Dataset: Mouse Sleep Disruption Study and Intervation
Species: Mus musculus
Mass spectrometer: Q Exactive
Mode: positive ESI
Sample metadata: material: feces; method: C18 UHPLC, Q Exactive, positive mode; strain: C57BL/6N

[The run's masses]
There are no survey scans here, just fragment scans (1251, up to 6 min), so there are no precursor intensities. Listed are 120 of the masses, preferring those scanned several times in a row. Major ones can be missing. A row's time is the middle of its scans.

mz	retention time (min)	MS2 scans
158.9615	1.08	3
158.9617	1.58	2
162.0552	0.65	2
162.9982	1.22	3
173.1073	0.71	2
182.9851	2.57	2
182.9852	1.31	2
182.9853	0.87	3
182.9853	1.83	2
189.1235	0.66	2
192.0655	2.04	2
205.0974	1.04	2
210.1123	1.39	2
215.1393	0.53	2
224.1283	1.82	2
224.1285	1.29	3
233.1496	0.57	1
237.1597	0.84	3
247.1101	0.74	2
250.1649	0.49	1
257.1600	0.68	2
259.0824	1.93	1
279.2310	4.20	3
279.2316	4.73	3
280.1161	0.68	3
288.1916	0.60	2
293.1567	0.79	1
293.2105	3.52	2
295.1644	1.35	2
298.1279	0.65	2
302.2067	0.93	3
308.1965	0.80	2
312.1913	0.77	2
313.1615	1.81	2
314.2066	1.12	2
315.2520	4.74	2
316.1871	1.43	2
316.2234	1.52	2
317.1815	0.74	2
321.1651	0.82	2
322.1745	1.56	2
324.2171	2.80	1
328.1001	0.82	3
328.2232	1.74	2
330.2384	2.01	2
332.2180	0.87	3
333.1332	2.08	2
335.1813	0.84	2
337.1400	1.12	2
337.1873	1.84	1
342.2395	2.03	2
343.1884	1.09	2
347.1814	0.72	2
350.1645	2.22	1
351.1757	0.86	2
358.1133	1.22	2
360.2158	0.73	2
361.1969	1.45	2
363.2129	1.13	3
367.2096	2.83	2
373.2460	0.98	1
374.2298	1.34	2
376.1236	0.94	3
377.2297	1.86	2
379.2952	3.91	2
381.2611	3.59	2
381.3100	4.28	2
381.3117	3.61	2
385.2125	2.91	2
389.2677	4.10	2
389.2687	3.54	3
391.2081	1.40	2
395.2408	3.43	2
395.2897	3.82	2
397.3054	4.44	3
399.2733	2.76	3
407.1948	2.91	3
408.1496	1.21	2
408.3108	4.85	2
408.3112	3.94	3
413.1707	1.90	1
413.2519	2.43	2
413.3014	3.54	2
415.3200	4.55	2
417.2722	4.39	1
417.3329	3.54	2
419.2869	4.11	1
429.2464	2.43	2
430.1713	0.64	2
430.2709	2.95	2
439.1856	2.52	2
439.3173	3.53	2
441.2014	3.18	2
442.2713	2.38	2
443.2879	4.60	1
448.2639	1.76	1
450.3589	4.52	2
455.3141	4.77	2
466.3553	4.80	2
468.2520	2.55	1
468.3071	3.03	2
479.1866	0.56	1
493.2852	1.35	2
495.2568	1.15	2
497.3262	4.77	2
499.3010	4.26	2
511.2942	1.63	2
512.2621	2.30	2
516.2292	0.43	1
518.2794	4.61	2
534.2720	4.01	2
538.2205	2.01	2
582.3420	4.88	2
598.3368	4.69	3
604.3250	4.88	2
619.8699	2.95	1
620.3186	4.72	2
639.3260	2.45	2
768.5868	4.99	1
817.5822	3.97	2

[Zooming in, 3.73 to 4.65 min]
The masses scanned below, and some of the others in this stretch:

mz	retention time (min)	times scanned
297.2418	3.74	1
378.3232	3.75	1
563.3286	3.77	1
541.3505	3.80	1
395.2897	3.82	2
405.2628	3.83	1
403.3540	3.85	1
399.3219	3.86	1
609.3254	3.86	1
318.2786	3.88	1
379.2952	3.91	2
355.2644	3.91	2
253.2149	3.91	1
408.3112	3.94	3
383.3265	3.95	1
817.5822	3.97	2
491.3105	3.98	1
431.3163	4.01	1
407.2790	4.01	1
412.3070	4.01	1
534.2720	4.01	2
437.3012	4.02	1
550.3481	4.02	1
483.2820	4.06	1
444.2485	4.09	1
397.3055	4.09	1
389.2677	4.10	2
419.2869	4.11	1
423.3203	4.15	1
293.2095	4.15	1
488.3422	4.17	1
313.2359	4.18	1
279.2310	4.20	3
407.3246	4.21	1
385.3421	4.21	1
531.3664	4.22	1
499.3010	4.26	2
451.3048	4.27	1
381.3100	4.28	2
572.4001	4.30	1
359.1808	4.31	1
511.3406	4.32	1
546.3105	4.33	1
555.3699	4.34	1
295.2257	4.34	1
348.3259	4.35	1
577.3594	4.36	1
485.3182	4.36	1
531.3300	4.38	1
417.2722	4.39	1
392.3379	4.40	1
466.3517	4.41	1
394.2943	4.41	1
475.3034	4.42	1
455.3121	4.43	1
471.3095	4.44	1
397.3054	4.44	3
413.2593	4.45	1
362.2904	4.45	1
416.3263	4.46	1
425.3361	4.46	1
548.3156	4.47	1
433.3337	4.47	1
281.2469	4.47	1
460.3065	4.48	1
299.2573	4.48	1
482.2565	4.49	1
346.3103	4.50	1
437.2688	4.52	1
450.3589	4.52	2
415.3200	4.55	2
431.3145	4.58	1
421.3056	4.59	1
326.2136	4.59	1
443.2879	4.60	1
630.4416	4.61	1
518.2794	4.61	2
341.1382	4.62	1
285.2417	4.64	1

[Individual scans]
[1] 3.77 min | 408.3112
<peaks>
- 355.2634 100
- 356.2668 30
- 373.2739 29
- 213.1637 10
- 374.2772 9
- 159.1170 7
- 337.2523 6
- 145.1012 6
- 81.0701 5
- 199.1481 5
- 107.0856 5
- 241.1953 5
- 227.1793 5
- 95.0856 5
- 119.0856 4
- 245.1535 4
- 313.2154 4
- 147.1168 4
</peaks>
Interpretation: [M+NH4]+ of C24H38O4; a weak lead is 7alpha-hydroxy-3-oxo-5beta-cholan-24-oate, CC(CCC(=O)O)C1CCC2C3C(O)CC4CC(=O)CCC4(C)C3CCC12C or something close to it. Class: Steroids and steroid derivatives.
Annotated peaks: 81.0701 C6H9+; 95.0856 C7H11+; 107.0856 C8H11+; 119.0856 C9H11+; 145.1012 C11H13+; 147.1168 C11H15+; 159.1170 C12H15+; 199.1481 C15H19+; 213.1637 C16H21+; 313.2154 C21H29O2+; 337.2523 C24H33O+; 355.2634 C24H35O2+ loss of 2 H2O + NH3; 373.2739 C24H37O3+ loss of H2O + NH3

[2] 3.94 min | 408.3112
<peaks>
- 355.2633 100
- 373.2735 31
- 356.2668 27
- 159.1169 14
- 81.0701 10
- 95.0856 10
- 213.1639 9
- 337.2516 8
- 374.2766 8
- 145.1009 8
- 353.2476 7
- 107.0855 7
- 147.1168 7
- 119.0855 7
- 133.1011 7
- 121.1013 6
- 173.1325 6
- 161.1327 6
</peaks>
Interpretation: [M+NH4]+ of C24H38O4; a weak lead is 7alpha-hydroxy-3-oxo-5beta-cholan-24-oate, CC(CCC(=O)O)C1CCC2C3C(O)CC4CC(=O)CCC4(C)C3CCC12C or something close to it.
Annotated peaks: 81.0701 C6H9+; 95.0856 C7H11+; 107.0855 C8H11+; 119.0855 C9H11+; 121.1013 C9H13+; 133.1011 C10H13+; 145.1009 C11H13+; 147.1168 C11H15+; 159.1169 C12H15+; 161.1327 C12H17+; 173.1325 C13H17+; 213.1639 C16H21+; 337.2516 C24H33O+; 355.2633 C24H35O2+ loss of 2 H2O + NH3; 373.2735 C24H37O3+ loss of H2O + NH3

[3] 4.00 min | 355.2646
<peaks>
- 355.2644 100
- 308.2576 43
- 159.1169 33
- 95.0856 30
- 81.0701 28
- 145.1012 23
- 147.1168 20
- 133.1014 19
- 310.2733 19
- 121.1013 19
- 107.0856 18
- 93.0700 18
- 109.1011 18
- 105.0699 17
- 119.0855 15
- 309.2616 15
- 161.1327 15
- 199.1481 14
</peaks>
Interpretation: This mass peaks at the same time as that of scan 1, and the two masses fit one molecule, C24H38O4, as [M+NH4]+ there and [M+H-2H2O]+ here. So this ion is probably C24H35O2+.
Annotated peaks: 81.0701 C6H9+; 93.0700 C7H9+; 95.0856 C7H11+; 105.0699 C8H9+; 107.0856 C8H11+; 109.1011 C8H13+; 119.0855 C9H11+; 121.1013 C9H13+; 133.1014 C10H13+; 145.1012 C11H13+; 147.1168 C11H15+; 159.1169 C12H15+; 161.1327 C12H17+; 199.1481 C15H19+; 355.2644 precursor

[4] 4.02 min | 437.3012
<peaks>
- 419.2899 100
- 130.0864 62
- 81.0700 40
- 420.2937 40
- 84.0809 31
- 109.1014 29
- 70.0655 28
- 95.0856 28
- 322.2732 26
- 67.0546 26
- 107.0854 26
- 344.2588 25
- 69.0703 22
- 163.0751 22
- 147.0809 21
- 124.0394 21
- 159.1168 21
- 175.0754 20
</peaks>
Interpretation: Formula candidates: C24H41N2O5+ 0.86. Top candidate: [M+H]+ of C24H40N2O5. Under C24H41N2O5+: peaks explained: 419.2899 C24H39N2O4+, 344.2588 C22H34NO2+, 322.2732 C20H36NO2+, 175.0754 C11H11O2+, 163.0751 C10H11O2+, 159.1168 C12H15+, 147.0809 C10H11O+, 130.0864 C6H12NO2+, 124.0394 C6H6NO2+, 109.1014 C8H13+, 107.0854 C8H11+, 95.0856 C7H11+, 84.0809 C5H10N+, 81.0700 C6H9+, 70.0655 C4H8N+, 69.0703 C5H9+, 67.0546 C5H7+. Mass differences fit H2O to 419.2899.

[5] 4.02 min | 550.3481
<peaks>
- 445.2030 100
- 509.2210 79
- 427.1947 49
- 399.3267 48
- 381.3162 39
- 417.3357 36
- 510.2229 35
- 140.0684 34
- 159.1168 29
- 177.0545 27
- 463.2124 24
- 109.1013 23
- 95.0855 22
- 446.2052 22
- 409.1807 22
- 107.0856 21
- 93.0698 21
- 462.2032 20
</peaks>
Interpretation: Low-mass fragments fit 159.1168 C12H15+, 109.1013 C8H13+, 107.0856 C8H11+, 95.0855 C7H11+, 93.0698 C7H9+.

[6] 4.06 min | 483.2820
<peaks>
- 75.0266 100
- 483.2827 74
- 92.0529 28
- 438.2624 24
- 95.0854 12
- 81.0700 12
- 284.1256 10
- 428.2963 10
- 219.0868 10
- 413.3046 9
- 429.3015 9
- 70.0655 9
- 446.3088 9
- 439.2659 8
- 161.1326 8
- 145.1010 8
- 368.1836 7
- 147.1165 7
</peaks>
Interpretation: Tentative composition C26H40N2NaO5+. This ion alone may not settle the call.

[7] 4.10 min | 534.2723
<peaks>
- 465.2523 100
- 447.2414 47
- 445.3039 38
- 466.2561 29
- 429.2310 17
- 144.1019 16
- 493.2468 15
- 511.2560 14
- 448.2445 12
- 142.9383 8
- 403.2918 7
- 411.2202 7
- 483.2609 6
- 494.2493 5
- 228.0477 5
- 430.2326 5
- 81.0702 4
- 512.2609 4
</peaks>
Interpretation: Formula candidates: C25H44NO9S+ 0.37.

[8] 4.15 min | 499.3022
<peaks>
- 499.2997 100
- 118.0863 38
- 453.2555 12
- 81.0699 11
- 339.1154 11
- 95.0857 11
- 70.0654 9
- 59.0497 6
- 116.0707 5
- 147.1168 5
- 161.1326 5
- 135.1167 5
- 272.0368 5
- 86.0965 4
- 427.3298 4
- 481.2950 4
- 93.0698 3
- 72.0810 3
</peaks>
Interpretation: Low-mass fragments fit 161.1326 C12H17+, 147.1168 C11H15+, 135.1167 C10H15+, 118.0863 C5H12NO2+, 116.0707 C5H10NO2+, 95.0857 C7H11+, 93.0698 C7H9+, 86.0965 C5H12N+, 81.0699 C6H9+, 72.0810 C4H10N+, 70.0654 C4H8N+, 59.0497 C3H7O+. Commonly read as 70.0654 (proline immonium), though other structures fit.

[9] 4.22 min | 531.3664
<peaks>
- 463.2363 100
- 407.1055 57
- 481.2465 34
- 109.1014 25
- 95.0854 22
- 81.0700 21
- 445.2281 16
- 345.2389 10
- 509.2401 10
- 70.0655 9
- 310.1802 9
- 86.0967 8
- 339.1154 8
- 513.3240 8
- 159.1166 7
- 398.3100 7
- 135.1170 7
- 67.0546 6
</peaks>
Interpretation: Low-mass fragments fit 159.1166 C12H15+, 135.1170 C10H15+, 109.1014 C8H13+, 95.0854 C7H11+, 86.0967 C5H12N+, 81.0700 C6H9+, 70.0655 C4H8N+, 67.0546 C5H7+.

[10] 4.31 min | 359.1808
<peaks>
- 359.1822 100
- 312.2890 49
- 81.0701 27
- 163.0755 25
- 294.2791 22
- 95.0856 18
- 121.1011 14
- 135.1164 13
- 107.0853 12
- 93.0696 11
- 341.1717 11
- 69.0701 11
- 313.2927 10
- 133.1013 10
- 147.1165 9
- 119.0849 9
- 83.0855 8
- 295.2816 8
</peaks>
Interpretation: Ion C19H28NaO5+, likely [M+Na]+ of C19H28O5; structure open.
Annotated peaks: 69.0701 C5H9+; 81.0701 C6H9+; 83.0855 C6H11+; 93.0696 C7H9+; 95.0856 C7H11+; 107.0853 C8H11+; 119.0849 C9H11+; 121.1011 C9H13+; 133.1013 C10H13+; 135.1164 C10H15+; 147.1165 C11H15+; 163.0755 C10H11O2+; 341.1717 C19H26NaO4+ loss of H2O; 359.1822 precursor

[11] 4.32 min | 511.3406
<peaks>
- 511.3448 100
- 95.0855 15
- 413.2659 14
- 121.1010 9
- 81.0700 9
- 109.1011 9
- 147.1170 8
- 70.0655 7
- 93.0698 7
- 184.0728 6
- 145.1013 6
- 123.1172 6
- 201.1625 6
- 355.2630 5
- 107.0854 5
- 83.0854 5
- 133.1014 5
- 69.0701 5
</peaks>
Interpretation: Low-mass fragments fit 147.1170 C11H15+, 145.1013 C11H13+, 133.1014 C10H13+, 123.1172 C9H15+, 121.1010 C9H13+, 109.1011 C8H13+, 107.0854 C8H11+, 95.0855 C7H11+, 93.0698 C7H9+, 83.0854 C6H11+, 81.0700 C6H9+, 70.0655 C4H8N+, 69.0701 C5H9+. Commonly read as 70.0655 (proline immonium), though other structures fit.

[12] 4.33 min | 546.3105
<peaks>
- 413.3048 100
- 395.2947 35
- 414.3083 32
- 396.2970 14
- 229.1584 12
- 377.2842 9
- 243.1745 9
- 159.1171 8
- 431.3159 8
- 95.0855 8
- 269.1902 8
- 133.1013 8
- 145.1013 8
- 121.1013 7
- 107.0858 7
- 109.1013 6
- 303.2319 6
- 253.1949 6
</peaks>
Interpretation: Tentative composition C27H48NO8S+.

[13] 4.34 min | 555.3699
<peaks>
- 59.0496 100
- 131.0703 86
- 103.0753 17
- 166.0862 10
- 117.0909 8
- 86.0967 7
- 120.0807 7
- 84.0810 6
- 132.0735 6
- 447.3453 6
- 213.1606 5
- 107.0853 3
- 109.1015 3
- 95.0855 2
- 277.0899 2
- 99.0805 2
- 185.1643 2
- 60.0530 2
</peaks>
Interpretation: Ion C27H55O11+, likely [M+H]+ of C27H54O11; structure open.
Chance of each structure for C27H54O11 [M+H]+: CC(O)COC(C)COC(C)COC(C)COC(C)COC(C)COC(C)COC(C)COCCC(=O)O, p=15%; CC(O)COC(C)COC(C)COC(C)C(=O)OC(C)COC(C)COC(C)COC(C)COC(C)CO, p=15%; CC(O)COC(C)COC(C)COC(C)COC(C)COC(C)COC(C)COC(C)COC(C)C(=O)O (in silico), p=14%; none of these, p=56%
Annotated peaks: 59.0496 C3H7O+; 103.0753 C5H11O2+; 117.0909 C6H13O2+; 131.0703 C6H11O3+

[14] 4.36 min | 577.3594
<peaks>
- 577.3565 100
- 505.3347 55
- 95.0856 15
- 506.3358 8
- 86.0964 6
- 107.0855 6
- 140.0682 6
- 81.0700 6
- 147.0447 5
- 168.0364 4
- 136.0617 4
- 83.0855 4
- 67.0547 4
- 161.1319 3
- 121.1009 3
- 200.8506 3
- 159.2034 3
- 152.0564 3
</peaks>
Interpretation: Low-mass fragments fit 161.1319 C12H17+, 121.1009 C9H13+, 107.0855 C8H11+, 95.0856 C7H11+, 86.0964 C5H12N+, 83.0855 C6H11+, 81.0700 C6H9+, 67.0547 C5H7+.

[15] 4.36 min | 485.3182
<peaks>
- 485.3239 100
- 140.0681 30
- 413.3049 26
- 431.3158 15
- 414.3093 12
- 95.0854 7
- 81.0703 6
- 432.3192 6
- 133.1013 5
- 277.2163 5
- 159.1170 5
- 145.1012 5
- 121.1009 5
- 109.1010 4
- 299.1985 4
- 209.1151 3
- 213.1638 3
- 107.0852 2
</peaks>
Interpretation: Low-mass fragments fit 159.1170 C12H15+, 145.1012 C11H13+, 133.1013 C10H13+, 121.1009 C9H13+, 109.1010 C8H13+, 107.0852 C8H11+, 95.0854 C7H11+, 81.0703 C6H9+.

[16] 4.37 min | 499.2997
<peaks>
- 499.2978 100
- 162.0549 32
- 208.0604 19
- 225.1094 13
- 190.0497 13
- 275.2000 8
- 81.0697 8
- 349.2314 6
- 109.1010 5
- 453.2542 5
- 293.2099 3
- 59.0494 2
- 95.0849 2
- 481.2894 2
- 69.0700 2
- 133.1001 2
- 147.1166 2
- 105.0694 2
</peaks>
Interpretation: Low-mass fragments fit 147.1166 C11H15+, 109.1010 C8H13+, 105.0694 C8H9+, 81.0697 C6H9+, 69.0700 C5H9+, 59.0494 C3H7O+.

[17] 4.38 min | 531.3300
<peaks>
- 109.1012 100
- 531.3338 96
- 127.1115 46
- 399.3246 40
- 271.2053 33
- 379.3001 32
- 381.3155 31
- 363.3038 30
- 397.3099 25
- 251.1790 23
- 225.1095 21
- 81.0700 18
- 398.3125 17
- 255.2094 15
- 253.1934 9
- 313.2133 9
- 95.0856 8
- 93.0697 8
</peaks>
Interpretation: Low-mass fragments fit 109.1012 C8H13+, 95.0856 C7H11+, 93.0697 C7H9+, 81.0700 C6H9+.

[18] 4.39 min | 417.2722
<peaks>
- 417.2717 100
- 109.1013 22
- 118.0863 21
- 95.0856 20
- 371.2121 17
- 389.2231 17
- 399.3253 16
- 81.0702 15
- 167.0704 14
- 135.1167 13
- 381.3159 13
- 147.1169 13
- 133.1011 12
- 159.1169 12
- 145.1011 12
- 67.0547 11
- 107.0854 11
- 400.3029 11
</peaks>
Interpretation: Tentative composition C24H37N2O4+. This ion alone may not settle the call.
Annotated peaks: 67.0547 C5H7+; 81.0702 C6H9+; 95.0856 C7H11+; 107.0854 C8H11+; 109.1013 C8H13+; 118.0863 C5H12NO2+; 133.1011 C10H13+; 135.1167 C10H15+; 145.1011 C11H13+; 147.1169 C11H15+; 159.1169 C12H15+; 167.0704 C9H11O3+; 417.2717 precursor

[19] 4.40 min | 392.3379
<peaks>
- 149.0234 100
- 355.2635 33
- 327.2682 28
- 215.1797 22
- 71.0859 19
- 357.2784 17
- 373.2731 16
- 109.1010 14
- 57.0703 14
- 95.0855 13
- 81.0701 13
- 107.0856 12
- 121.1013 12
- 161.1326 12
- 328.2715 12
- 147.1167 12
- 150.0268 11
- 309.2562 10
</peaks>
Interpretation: Low-mass fragments fit 161.1326 C12H17+, 147.1167 C11H15+, 121.1013 C9H13+, 109.1010 C8H13+, 107.0856 C8H11+, 95.0855 C7H11+, 81.0701 C6H9+, 71.0859 C5H11+, 57.0703 C4H9+.

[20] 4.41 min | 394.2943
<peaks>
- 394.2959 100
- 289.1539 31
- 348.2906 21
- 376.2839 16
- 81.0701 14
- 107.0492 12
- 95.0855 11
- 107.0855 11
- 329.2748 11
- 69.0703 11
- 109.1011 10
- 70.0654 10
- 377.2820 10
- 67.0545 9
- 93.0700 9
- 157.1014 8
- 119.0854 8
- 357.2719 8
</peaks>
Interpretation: Tentative composition C23H40NO4+.
Annotated peaks: 67.0545 C5H7+; 69.0703 C5H9+; 70.0654 C4H8N+; 81.0701 C6H9+; 93.0700 C7H9+; 95.0855 C7H11+; 107.0492 C7H7O+; 107.0855 C8H11+; 109.1011 C8H13+; 119.0854 C9H11+; 157.1014 C12H13+; 348.2906 C22H38NO2+ loss of CH2O2; 376.2839 C23H38NO3+ loss of H2O; 394.2959 precursor

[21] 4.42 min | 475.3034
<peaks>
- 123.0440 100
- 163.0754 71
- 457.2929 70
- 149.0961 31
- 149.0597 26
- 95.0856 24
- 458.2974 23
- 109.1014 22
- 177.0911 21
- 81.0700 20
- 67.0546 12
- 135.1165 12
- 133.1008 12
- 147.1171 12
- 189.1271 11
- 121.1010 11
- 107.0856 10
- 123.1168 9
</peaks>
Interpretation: Formula candidates: C28H43O6+ 0.73; C26H44NaO6+ 0.13. Under C28H43O6+: fragment formulas: 457.2929 C28H41O5+, 189.1271 C13H17O+, 177.0911 C11H13O2+, 163.0754 C10H11O2+, 149.0961 C10H13O+, 149.0597 C9H9O2+, 147.1171 C11H15+, 135.1165 C10H15+, 133.1008 C10H13+, 123.1168 C9H15+, 123.0440 C7H7O2+, 121.1010 C9H13+, 109.1014 C8H13+, 107.0856 C8H11+, 95.0856 C7H11+, 81.0700 C6H9+, 67.0546 C5H7+. Mass differences fit H2O to 457.2929.

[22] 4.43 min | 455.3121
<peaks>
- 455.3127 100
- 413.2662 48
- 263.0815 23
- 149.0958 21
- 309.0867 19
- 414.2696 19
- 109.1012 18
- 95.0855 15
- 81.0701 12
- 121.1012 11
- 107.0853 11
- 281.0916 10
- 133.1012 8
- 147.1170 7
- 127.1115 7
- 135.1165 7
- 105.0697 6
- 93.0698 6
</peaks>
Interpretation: Mass differences fit C3H6 to 413.2662. Low-mass fragments fit 147.1170 C11H15+, 135.1165 C10H15+, 133.1012 C10H13+, 121.1012 C9H13+, 109.1012 C8H13+, 107.0853 C8H11+, 105.0697 C8H9+, 95.0855 C7H11+, 93.0698 C7H9+, 81.0701 C6H9+.

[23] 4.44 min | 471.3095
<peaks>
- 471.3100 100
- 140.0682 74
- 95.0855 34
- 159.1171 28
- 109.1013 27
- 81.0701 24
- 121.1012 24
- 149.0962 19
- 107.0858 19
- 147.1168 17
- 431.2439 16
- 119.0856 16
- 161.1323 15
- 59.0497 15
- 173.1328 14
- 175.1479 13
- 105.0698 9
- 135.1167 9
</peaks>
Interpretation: Ion C27H44NaO5+, likely [M+Na]+ of C27H44O5; structure open. Class: Steroids and steroid derivatives. This ion alone may not settle the call.
Annotated peaks: 59.0497 C3H7O+; 81.0701 C6H9+; 95.0855 C7H11+; 105.0698 C8H9+; 107.0858 C8H11+; 109.1013 C8H13+; 119.0856 C9H11+; 121.1012 C9H13+; 135.1167 C10H15+; 147.1168 C11H15+; 149.0962 C10H13O+; 159.1171 C12H15+; 161.1323 C12H17+; 173.1328 C13H17+; 175.1479 C13H19+; 471.3100 precursor

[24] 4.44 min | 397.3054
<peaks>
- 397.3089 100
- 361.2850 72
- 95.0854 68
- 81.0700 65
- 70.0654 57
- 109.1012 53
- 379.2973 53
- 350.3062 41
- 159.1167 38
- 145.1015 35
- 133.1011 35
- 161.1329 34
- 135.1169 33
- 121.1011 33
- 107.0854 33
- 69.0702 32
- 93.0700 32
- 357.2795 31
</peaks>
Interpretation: Tentative composition C22H41N2O4+. This scan alone may not settle the call.
Annotated peaks: 69.0702 C5H9+; 70.0654 C4H8N+; 81.0700 C6H9+; 93.0700 C7H9+; 95.0854 C7H11+; 107.0854 C8H11+; 109.1012 C8H13+; 121.1011 C9H13+; 133.1011 C10H13+; 135.1169 C10H15+; 145.1015 C11H13+; 159.1167 C12H15+; 161.1329 C12H17+; 361.2850 C22H37N2O2+ loss of 2 H2O; 379.2973 C22H39N2O3+ loss of H2O; 397.3089 precursor

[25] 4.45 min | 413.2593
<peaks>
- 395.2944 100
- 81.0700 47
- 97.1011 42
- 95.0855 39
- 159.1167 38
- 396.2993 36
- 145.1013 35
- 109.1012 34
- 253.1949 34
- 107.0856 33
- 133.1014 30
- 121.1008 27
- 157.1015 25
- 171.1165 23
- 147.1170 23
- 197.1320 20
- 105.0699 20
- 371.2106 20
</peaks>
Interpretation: Mass differences fit C3H6 to 371.2106. Low-mass fragments fit 171.1165 C13H15+, 159.1167 C12H15+, 157.1015 C12H13+, 147.1170 C11H15+, 145.1013 C11H13+, 133.1014 C10H13+, 121.1008 C9H13+, 109.1012 C8H13+, 107.0856 C8H11+, 105.0699 C8H9+, 97.1011 C7H13+, 95.0855 C7H11+, 81.0700 C6H9+.

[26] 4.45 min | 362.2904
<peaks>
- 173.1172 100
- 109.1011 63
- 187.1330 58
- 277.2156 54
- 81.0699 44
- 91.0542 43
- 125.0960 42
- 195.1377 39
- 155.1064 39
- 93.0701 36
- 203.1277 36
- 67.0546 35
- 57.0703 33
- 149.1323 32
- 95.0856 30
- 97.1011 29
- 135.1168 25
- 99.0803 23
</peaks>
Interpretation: Ion C19H40NO5+, likely [M+NH4]+ of C19H36O5; structure open. Class: Fatty Acyls.
Annotated peaks: 57.0703 C4H9+; 67.0546 C5H7+; 81.0699 C6H9+; 91.0542 C7H7+; 93.0701 C7H9+; 95.0856 C7H11+; 97.1011 C7H13+; 99.0803 C6H11O+; 109.1011 C8H13+; 125.0960 C8H13O+; 135.1168 C10H15+; 149.1323 C11H17+; 155.1064 C9H15O2+; 173.1172 C9H17O3+; 187.1330 C10H19O3+; 195.1377 C12H19O2+; 203.1277 C10H19O4+; 277.2156 C18H29O2+

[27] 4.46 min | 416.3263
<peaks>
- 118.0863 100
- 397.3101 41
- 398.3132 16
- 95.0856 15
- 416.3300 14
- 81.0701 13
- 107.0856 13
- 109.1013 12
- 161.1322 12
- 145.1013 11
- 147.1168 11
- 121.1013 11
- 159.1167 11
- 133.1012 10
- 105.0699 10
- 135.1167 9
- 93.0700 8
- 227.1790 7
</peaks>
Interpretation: Tentative composition C27H43O3+. What was isolated is the M+1 isotope of that ion.

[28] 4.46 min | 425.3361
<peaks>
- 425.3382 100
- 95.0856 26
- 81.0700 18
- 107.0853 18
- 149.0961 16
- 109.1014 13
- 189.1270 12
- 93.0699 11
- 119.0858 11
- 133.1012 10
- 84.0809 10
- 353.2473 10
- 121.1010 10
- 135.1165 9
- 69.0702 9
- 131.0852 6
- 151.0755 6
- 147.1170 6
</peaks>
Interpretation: Tentative composition C24H45N2O4+. This ion alone may not settle the call.
Annotated peaks: 69.0702 C5H9+; 81.0700 C6H9+; 84.0809 C5H10N+; 93.0699 C7H9+; 95.0856 C7H11+; 107.0853 C8H11+; 109.1014 C8H13+; 119.0858 C9H11+; 121.1010 C9H13+; 131.0852 C10H11+; 133.1012 C10H13+; 135.1165 C10H15+; 147.1170 C11H15+; 149.0961 C10H13O+; 151.0755 C9H11O2+; 189.1270 C13H17O+; 425.3382 precursor

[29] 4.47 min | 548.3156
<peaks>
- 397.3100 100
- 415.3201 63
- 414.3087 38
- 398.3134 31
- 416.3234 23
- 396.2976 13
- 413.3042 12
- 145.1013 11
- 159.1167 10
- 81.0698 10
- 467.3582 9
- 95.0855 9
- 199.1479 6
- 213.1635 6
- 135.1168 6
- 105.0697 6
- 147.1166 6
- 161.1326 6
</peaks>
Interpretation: Low-mass fragments fit 161.1326 C12H17+, 159.1167 C12H15+, 147.1166 C11H15+, 145.1013 C11H13+, 135.1168 C10H15+, 105.0697 C8H9+, 95.0855 C7H11+, 81.0698 C6H9+.

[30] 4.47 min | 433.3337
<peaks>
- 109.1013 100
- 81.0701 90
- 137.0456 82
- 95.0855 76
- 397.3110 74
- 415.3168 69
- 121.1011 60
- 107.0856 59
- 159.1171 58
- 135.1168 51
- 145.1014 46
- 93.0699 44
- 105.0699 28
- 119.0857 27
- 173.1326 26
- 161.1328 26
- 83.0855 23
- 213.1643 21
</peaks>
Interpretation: Mass differences fit 2 H2O to 397.3110. Low-mass fragments fit 173.1326 C13H17+, 161.1328 C12H17+, 159.1171 C12H15+, 145.1014 C11H13+, 135.1168 C10H15+, 121.1011 C9H13+, 119.0857 C9H11+, 109.1013 C8H13+, 107.0856 C8H11+, 105.0699 C8H9+, 95.0855 C7H11+, 93.0699 C7H9+, 83.0855 C6H11+, 81.0701 C6H9+.

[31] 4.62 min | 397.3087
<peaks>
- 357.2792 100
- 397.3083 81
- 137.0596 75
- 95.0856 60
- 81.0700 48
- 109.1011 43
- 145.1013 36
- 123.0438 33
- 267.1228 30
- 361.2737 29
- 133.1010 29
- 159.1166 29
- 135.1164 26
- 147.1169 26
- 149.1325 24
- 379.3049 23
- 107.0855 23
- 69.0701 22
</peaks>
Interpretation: The ion is C27H41O2+. This scan alone may not settle the call.
Chance of each structure for C27H40O2 [M+H]+: delta-Tocotrienol, CC(C)=CCCC(C)=CCCC(C)=CCCC1(C)CCc2cc(O)cc(C)c2O1, p=18%; none of these, p=82%
Annotated peaks: 69.0701 C5H9+; 81.0700 C6H9+; 95.0856 C7H11+; 107.0855 C8H11+; 109.1011 C8H13+; 123.0438 C7H7O2+; 133.1010 C10H13+; 135.1164 C10H15+; 137.0596 C8H9O2+; 145.1013 C11H13+; 147.1169 C11H15+; 149.1325 C11H17+; 159.1166 C12H15+; 357.2792 C24H37O2+ loss of C3H4; 397.3083 precursor

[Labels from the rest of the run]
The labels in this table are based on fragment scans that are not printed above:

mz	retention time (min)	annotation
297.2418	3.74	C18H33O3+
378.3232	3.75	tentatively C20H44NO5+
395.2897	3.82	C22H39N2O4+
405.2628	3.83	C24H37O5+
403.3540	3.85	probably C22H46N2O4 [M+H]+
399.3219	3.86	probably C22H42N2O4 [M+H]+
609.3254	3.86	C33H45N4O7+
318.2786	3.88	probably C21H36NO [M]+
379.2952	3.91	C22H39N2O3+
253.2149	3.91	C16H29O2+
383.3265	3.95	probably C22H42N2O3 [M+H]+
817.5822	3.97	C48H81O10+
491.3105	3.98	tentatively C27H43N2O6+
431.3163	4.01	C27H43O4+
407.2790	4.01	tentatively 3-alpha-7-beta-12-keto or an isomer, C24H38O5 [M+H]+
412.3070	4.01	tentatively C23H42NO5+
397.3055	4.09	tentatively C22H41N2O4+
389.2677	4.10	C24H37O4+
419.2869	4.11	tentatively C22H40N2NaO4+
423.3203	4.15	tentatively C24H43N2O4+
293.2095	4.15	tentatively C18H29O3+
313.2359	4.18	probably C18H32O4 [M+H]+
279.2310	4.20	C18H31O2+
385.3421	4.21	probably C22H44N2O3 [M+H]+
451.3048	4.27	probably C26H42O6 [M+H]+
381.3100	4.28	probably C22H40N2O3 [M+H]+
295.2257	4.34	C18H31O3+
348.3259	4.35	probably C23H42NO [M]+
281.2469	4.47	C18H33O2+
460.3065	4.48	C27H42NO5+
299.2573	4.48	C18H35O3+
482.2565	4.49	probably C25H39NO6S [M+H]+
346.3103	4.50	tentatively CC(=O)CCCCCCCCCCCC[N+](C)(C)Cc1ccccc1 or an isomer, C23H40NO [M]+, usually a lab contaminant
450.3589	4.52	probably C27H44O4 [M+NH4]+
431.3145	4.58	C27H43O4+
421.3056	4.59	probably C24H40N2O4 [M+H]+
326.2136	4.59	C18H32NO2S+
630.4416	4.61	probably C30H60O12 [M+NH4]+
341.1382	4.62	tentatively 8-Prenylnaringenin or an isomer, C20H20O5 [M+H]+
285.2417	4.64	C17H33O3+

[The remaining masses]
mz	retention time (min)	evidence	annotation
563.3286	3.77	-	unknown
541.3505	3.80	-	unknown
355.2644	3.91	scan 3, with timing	probably [M+H-2H2O]+ of the molecule that gives 408.3112 (tentatively 7alpha-hydroxy-3-oxo-5beta-cholan-24-oate or an isomer)
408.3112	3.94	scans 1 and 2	tentatively 7alpha-hydroxy-3-oxo-5beta-cholan-24-oate or an isomer, C24H38O4 [M+NH4]+
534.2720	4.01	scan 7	unknown
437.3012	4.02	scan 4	unknown
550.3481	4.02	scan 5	unknown
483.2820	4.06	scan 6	tentatively C26H40N2NaO5+
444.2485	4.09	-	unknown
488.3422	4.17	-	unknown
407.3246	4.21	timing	probably [M+Na]+ of the molecule that gives 385.3421 (C22H44N2O3)
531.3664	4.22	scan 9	unknown
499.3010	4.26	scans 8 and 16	unknown
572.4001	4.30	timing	probably [M+NH4]+ of the molecule that gives 555.3699 (C27H54O11)
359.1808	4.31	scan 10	probably C19H28O5 [M+Na]+
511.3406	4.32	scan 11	unknown
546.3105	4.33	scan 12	tentatively C27H48NO8S+
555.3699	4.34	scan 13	probably C27H54O11 [M+H]+
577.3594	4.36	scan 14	unknown
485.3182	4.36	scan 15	unknown
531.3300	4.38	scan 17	unknown
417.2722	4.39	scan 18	tentatively C24H37N2O4+
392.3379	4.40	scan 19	unknown
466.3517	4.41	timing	probably [M+NH4]+ of the molecule that gives 471.3095 (C27H44O5)
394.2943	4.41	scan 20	tentatively C23H40NO4+
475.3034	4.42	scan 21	unknown
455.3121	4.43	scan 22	unknown
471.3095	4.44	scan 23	probably C27H44O5 [M+Na]+
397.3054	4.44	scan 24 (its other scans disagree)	tentatively C22H41N2O4+
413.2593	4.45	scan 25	unknown
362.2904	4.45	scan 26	probably C19H36O5 [M+NH4]+
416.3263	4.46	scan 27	perhaps an isotope peak of C27H43O3+
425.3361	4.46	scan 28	tentatively C24H45N2O4+
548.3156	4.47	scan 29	unknown
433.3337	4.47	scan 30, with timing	probably [M+H]+ of the molecule that gives 450.3589 (C27H44O4)
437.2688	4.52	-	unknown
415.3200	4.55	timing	probably [M+H-H2O]+ of the molecule that gives 450.3589 (C27H44O4)
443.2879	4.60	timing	probably [M+Na]+ of the molecule that gives 421.3056 (C24H40N2O4)
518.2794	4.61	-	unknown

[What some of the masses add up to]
- At 3.94 min, 2 masses probably come from one molecule, tentatively 7alpha-hydroxy-3-oxo-5beta-cholan-24-oate or an isomer (C24H38O4): 408.3112 [M+NH4]+ and 355.2644 [M+H-2H2O]+.
- At 4.21 min, 2 masses probably come from one molecule, C22H44N2O3: 385.3421 [M+H]+ and 407.3246 [M+Na]+.
- At 4.34 min, 2 masses probably come from one molecule, C27H54O11: 555.3699 [M+H]+ and 572.4001 [M+NH4]+.
- At 4.44 min, 2 masses probably come from one molecule, C27H44O5: 471.3095 [M+Na]+ and 466.3517 [M+NH4]+.
- At 4.52 min, 3 masses probably come from one molecule, C27H44O4: 450.3589 [M+NH4]+, 433.3337 [M+H]+ and 415.3200 [M+H-H2O]+.
- At 4.59 min, 2 masses probably come from one molecule, C24H40N2O4: 421.3056 [M+H]+ and 443.2879 [M+Na]+.